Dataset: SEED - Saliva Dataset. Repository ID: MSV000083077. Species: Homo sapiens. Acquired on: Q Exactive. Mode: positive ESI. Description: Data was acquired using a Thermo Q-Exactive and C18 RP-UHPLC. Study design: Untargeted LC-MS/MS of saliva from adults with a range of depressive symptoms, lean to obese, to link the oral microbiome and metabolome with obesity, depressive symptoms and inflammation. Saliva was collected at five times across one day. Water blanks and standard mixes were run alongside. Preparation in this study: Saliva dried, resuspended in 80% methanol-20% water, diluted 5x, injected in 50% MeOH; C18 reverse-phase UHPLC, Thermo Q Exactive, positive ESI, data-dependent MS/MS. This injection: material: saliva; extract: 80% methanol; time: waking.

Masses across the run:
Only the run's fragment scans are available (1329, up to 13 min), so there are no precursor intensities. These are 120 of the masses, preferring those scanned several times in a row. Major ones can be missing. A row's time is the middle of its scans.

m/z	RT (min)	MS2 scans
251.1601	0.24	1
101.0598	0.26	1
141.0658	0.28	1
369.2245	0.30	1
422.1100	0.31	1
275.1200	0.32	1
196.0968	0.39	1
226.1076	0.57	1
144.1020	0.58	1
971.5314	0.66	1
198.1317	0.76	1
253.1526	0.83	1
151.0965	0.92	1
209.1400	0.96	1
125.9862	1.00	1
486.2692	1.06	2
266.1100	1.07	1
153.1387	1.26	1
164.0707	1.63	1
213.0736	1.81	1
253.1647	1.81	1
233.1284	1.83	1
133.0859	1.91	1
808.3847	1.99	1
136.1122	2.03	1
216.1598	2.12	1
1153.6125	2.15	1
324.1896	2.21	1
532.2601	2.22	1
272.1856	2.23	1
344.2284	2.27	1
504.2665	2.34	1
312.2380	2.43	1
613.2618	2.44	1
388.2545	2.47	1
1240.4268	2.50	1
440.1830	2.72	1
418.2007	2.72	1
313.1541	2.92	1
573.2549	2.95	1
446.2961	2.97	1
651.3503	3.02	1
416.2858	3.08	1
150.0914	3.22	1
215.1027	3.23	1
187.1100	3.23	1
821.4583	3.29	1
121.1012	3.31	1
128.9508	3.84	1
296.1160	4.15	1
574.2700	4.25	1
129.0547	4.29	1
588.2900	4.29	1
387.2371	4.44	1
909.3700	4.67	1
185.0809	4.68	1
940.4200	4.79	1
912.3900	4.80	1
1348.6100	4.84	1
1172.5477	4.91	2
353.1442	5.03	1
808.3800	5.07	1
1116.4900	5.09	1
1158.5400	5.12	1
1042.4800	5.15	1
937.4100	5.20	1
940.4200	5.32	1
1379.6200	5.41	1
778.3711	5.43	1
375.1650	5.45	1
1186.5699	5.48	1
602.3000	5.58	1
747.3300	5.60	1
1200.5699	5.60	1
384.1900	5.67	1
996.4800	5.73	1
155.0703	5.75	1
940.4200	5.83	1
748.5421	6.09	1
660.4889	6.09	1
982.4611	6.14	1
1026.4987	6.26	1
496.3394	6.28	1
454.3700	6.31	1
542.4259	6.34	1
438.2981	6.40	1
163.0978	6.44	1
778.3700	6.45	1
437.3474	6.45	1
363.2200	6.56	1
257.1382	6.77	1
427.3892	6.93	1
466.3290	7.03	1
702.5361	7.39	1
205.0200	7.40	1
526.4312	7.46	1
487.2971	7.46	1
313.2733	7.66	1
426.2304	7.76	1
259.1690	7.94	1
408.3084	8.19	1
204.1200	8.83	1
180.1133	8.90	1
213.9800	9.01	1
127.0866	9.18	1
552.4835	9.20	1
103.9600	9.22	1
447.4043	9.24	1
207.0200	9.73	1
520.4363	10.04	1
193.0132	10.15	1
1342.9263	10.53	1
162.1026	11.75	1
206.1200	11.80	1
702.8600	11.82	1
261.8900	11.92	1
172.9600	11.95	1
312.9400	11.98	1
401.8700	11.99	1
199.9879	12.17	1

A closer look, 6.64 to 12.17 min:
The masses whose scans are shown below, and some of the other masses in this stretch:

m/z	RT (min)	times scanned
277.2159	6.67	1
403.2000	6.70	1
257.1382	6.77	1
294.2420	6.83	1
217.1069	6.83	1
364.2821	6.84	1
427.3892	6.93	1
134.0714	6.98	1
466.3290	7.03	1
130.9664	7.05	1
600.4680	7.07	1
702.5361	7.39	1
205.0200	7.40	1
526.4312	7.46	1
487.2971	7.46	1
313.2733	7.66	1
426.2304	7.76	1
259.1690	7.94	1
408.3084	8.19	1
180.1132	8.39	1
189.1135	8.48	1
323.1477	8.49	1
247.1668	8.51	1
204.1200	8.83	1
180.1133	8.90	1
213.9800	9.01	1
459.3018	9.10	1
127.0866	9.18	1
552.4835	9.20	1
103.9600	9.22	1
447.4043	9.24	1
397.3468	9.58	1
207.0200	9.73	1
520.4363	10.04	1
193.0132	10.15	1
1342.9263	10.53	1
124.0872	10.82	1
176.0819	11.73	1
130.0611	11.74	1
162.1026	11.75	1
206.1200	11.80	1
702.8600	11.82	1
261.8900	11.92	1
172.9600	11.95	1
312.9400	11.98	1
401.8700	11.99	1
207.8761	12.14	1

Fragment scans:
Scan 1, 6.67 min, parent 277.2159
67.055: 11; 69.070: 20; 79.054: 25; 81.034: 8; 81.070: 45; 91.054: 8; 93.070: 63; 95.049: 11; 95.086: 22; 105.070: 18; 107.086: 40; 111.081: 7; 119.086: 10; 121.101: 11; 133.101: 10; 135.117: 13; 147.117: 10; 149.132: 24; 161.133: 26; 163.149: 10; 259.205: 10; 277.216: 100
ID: A weak lead: FA 18:3;O, C18H30O3, [M+H-H2O]+. Estimated probability 0.70.
Fragment ions: 67.055 C5H7+ | 69.070 C5H9+ | 79.054 C6H7+ loss of C12H22O2 | 81.034 C5H5O+ loss of C13H24O | 81.070 C6H9+ loss of C12H20O2 | 91.054 C7H7+ loss of C11H22O2 | 93.070 C7H9+ loss of C11H20O2 | 95.049 C6H7O+ loss of C12H22O | 95.086 C7H11+ loss of C11H18O2 | 105.070 C8H9+ loss of C10H20O2 | 107.086 C8H11+ loss of C10H18O2 | 111.081 C7H11O+ loss of C11H18O | 119.086 C9H11+ loss of C9H18O2 | 121.101 C9H13+ loss of C9H16O2 | 133.101 C10H13+ loss of C8H16O2 | 135.117 C10H15+ loss of C8H14O2 | 147.117 C11H15+ loss of C7H14O2 | 149.132 C11H17+ loss of C7H12O2 | 161.133 C12H17+ loss of C6H12O2 | 163.149 C12H19+ loss of C6H10O2 | 277.216 C18H29O2+ (precursor)

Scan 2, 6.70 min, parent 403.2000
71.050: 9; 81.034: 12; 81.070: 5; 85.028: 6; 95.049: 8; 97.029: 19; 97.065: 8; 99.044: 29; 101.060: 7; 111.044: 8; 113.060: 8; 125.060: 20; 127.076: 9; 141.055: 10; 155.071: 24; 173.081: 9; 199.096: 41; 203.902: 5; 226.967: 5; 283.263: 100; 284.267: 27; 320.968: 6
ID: By mass alone: 173.081 C8H13O4+, 155.071 C8H11O3+, 141.055 C7H9O3+, 127.076 C7H11O2+, 125.060 C7H9O2+, 113.060 C6H9O2+, 111.044 C6H7O2+, 101.060 C5H9O2+, 99.044 C5H7O2+, 97.065 C6H9O+, 97.029 C5H5O2+, 95.049 C6H7O+, 85.028 C4H5O2+, 81.070 C6H9+, 81.034 C5H5O+, 71.050 C4H7O+. Ranked ion formulas (unconfirmed): C18H37KO5P+, score 0.12. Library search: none.

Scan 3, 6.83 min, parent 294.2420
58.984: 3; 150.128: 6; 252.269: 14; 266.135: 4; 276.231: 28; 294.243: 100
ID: Tentative composition C18H32NO2+. A better scan would help confirm this.

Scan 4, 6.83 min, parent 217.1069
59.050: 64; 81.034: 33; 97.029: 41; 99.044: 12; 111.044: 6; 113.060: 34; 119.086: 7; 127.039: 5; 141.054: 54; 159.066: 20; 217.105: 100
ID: By mass alone: 159.066 C7H11O4+, 141.054 C7H9O3+, 127.039 C6H7O3+, 113.060 C6H9O2+, 111.044 C6H7O2+, 99.044 C5H7O2+, 97.029 C5H5O2+, 81.034 C5H5O+, 59.050 C3H7O+. No formula scored well. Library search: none.

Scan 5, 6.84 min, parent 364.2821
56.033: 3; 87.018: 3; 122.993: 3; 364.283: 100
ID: Composition C20H39NNaO3+; not identified further. This ion alone may not settle the call.

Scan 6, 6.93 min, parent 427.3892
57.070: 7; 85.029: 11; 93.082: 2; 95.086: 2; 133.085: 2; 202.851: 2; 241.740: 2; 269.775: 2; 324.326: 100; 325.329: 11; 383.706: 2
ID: [M+H]+ of C25H50N2O3; probably carboxymethyl-dimethyl-[3-(octadecanoylamino)propyl]azanium, CCCCCCCCCCCCCCCCCC(=O)NCCC[N+](C)(C)CC(=O)[O-] or a near isomer. Estimated probability 0.80.
Fragment ions: 57.070 C4H9+ | 85.029 C4H5O2+ | 324.326 C21H42NO+ loss of C4H9NO2

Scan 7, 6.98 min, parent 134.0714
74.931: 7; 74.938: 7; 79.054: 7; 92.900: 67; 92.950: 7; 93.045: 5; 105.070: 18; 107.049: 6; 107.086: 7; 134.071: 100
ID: Likely inorganic or metal-containing ion. A better scan would help confirm this. Estimated probability 0.73.

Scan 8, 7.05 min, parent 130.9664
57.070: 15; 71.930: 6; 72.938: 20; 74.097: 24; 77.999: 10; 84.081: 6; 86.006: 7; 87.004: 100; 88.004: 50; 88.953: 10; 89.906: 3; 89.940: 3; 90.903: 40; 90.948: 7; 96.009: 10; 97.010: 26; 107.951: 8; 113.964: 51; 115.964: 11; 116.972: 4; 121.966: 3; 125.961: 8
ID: Likely inorganic or metal-containing ion. Estimated probability 0.80.

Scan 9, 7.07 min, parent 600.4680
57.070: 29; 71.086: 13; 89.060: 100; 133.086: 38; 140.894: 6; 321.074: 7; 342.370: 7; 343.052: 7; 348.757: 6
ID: [M+NH4]+ of C30H62O10; probably Polidocanol, CCCCCCCCCCCCOCCOCCOCCOCCOCCOCCOCCOCCOCCO or a near isomer. Estimated probability 0.90.
Fragment ions: 57.070 C4H9+ | 71.086 C5H11+ | 89.060 C4H9O2+ | 133.086 C6H13O3+

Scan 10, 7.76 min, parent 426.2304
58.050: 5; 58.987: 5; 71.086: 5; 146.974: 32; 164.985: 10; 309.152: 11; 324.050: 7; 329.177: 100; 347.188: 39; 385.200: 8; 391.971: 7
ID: By mass alone: 71.086 C5H11+. Ranked ion formulas (unconfirmed): C24H33N3O2P+, score 0.15. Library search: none.

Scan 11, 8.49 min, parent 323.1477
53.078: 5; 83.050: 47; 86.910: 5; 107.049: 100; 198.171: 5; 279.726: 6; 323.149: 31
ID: Tentative composition C17H23O6+. May be an in-source fragment. Estimated probability 0.80.
Fragment ions: 83.050 C5H7O+ | 107.049 C7H7O+ | 323.149 C17H23O6+ (precursor)

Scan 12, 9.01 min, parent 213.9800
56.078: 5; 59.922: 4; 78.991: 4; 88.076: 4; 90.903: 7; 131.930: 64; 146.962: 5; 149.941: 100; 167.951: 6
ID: Likely inorganic or metal-containing ion. Estimated probability 0.80.

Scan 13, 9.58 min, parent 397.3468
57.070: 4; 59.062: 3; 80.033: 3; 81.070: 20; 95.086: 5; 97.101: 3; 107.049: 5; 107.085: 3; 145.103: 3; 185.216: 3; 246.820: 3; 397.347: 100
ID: Tentative composition C28H45O+. Estimated probability 0.74.
Ranked candidates for C28H44O [M+H]+: CC(C)CCCC(C)C1CCC2C3CC45C=CC(=O)C4CCC5(C)C3CCC12C (20%) | CC(C)C(C)C=CC(C)C1CCC2C3CC(=O)C45CC4CCC5(C)C3CCC12C (13%) | CC(C)C(C)C=CC(C)C1CCC2C3=CC(O)C45CC4CCC5(C)C3CCC21C (7%) | campesta-3,5-dien-7-one, CC(C)C(C)CCC(C)C1CCC2C3C(=O)C=C4C=CCCC4(C)C3CCC12C (4%) | something else (56%)
Fragment ions: 57.070 C4H9+ | 81.070 C6H9+ | 95.086 C7H11+ | 97.101 C7H13+ | 107.049 C7H7O+ | 107.085 C8H11+ | 397.347 C28H45O+ (precursor)

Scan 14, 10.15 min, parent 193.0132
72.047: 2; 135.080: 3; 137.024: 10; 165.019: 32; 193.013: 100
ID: Likely formula C9H4O5 ([M+H]+, ion C9H5O5+). Estimated probability 0.86.
Ranked candidates for C9H4O5 [M+H]+: Trimellitic anhydride, O=C(O)c1ccc2c(c1)C(=O)OC2=O (41%) | furo[3,4-g][1,3]benzodioxole-6,8-dione, O=C1OC(=O)c2c1ccc1c2OCO1 (7%) | 2-hydroxy-5,6-dioxo-1-benzofuran-3-carbaldehyde, O=Cc1c(O)oc2c1=CC(=O)C(=O)C=2 (6%) | something else (46%)
Fragment ions: 137.024 C7H5O3+ loss of C2O2 | 165.019 C8H5O4+ loss of CO | 193.013 C9H5O5+ (precursor)

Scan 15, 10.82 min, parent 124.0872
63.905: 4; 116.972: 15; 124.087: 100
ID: Composition C6H10N3+; not identified further. A better scan would help confirm this.

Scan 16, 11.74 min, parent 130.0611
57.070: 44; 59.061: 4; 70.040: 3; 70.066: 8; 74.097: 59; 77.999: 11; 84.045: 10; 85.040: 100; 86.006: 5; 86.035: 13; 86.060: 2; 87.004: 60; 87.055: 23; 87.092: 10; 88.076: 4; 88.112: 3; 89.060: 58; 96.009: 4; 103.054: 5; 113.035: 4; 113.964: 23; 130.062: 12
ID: Likely formula C4H7N3O2 ([M+H]+, ion C4H8N3O2+).

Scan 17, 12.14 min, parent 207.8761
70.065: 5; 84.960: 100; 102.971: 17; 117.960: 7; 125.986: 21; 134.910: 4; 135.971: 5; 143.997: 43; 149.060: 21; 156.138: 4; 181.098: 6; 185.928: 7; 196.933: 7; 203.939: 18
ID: Likely inorganic or metal-containing ion. Estimated probability 0.80.

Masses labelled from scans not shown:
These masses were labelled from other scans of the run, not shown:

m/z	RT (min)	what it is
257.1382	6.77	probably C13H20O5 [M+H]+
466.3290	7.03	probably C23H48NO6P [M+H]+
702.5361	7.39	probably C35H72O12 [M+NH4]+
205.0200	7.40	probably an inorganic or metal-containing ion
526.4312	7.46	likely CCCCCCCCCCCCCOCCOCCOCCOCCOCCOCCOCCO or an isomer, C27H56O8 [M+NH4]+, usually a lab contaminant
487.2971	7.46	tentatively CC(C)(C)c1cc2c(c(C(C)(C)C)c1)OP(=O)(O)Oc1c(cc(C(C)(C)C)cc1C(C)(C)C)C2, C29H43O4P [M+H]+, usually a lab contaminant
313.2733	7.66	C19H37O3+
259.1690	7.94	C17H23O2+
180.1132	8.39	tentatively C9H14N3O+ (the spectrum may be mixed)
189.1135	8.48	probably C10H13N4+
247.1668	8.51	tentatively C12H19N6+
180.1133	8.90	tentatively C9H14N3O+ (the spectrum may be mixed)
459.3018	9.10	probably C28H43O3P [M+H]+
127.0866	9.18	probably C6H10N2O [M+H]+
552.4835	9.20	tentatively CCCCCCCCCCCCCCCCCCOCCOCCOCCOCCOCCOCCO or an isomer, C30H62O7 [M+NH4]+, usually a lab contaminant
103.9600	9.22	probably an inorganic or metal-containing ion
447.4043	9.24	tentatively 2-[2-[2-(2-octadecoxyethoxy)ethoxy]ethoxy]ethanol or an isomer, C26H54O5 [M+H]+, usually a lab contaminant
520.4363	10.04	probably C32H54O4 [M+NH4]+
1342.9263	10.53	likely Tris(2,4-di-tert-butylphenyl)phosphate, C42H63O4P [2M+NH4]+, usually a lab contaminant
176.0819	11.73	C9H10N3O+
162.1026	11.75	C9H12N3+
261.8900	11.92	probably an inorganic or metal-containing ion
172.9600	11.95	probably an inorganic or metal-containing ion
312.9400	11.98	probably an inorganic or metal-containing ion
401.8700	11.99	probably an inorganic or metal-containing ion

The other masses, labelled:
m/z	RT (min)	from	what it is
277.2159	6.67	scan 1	tentatively FA 18:3;O, C18H30O3 [M+H-H2O]+
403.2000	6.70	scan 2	unknown
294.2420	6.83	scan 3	tentatively C18H32NO2+
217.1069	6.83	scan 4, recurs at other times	unknown (perhaps background, or a peak's tail)
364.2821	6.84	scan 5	probably C20H39NNaO3+
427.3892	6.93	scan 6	likely carboxymethyl-dimethyl-[3-(octadecanoylamino)propyl]azanium or an isomer, C25H50N2O3 [M+H]+, usually a lab contaminant
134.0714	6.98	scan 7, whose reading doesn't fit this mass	unknown
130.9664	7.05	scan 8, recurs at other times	probably an inorganic or metal-containing ion (perhaps background, or a peak's tail)
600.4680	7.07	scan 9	likely Polidocanol or an isomer, C30H62O10 [M+NH4]+, usually a lab contaminant
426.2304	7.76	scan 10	unknown
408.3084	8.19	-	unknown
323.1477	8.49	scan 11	tentatively C17H23O6+
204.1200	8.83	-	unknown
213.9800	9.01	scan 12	probably an inorganic or metal-containing ion
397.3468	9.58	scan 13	tentatively C28H45O+
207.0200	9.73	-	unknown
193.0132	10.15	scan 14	probably C9H4O5 [M+H]+
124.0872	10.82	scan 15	probably C6H10N3+
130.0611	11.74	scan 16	probably C4H7N3O2 [M+H]+
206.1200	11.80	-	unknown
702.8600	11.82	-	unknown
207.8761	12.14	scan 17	probably an inorganic or metal-containing ion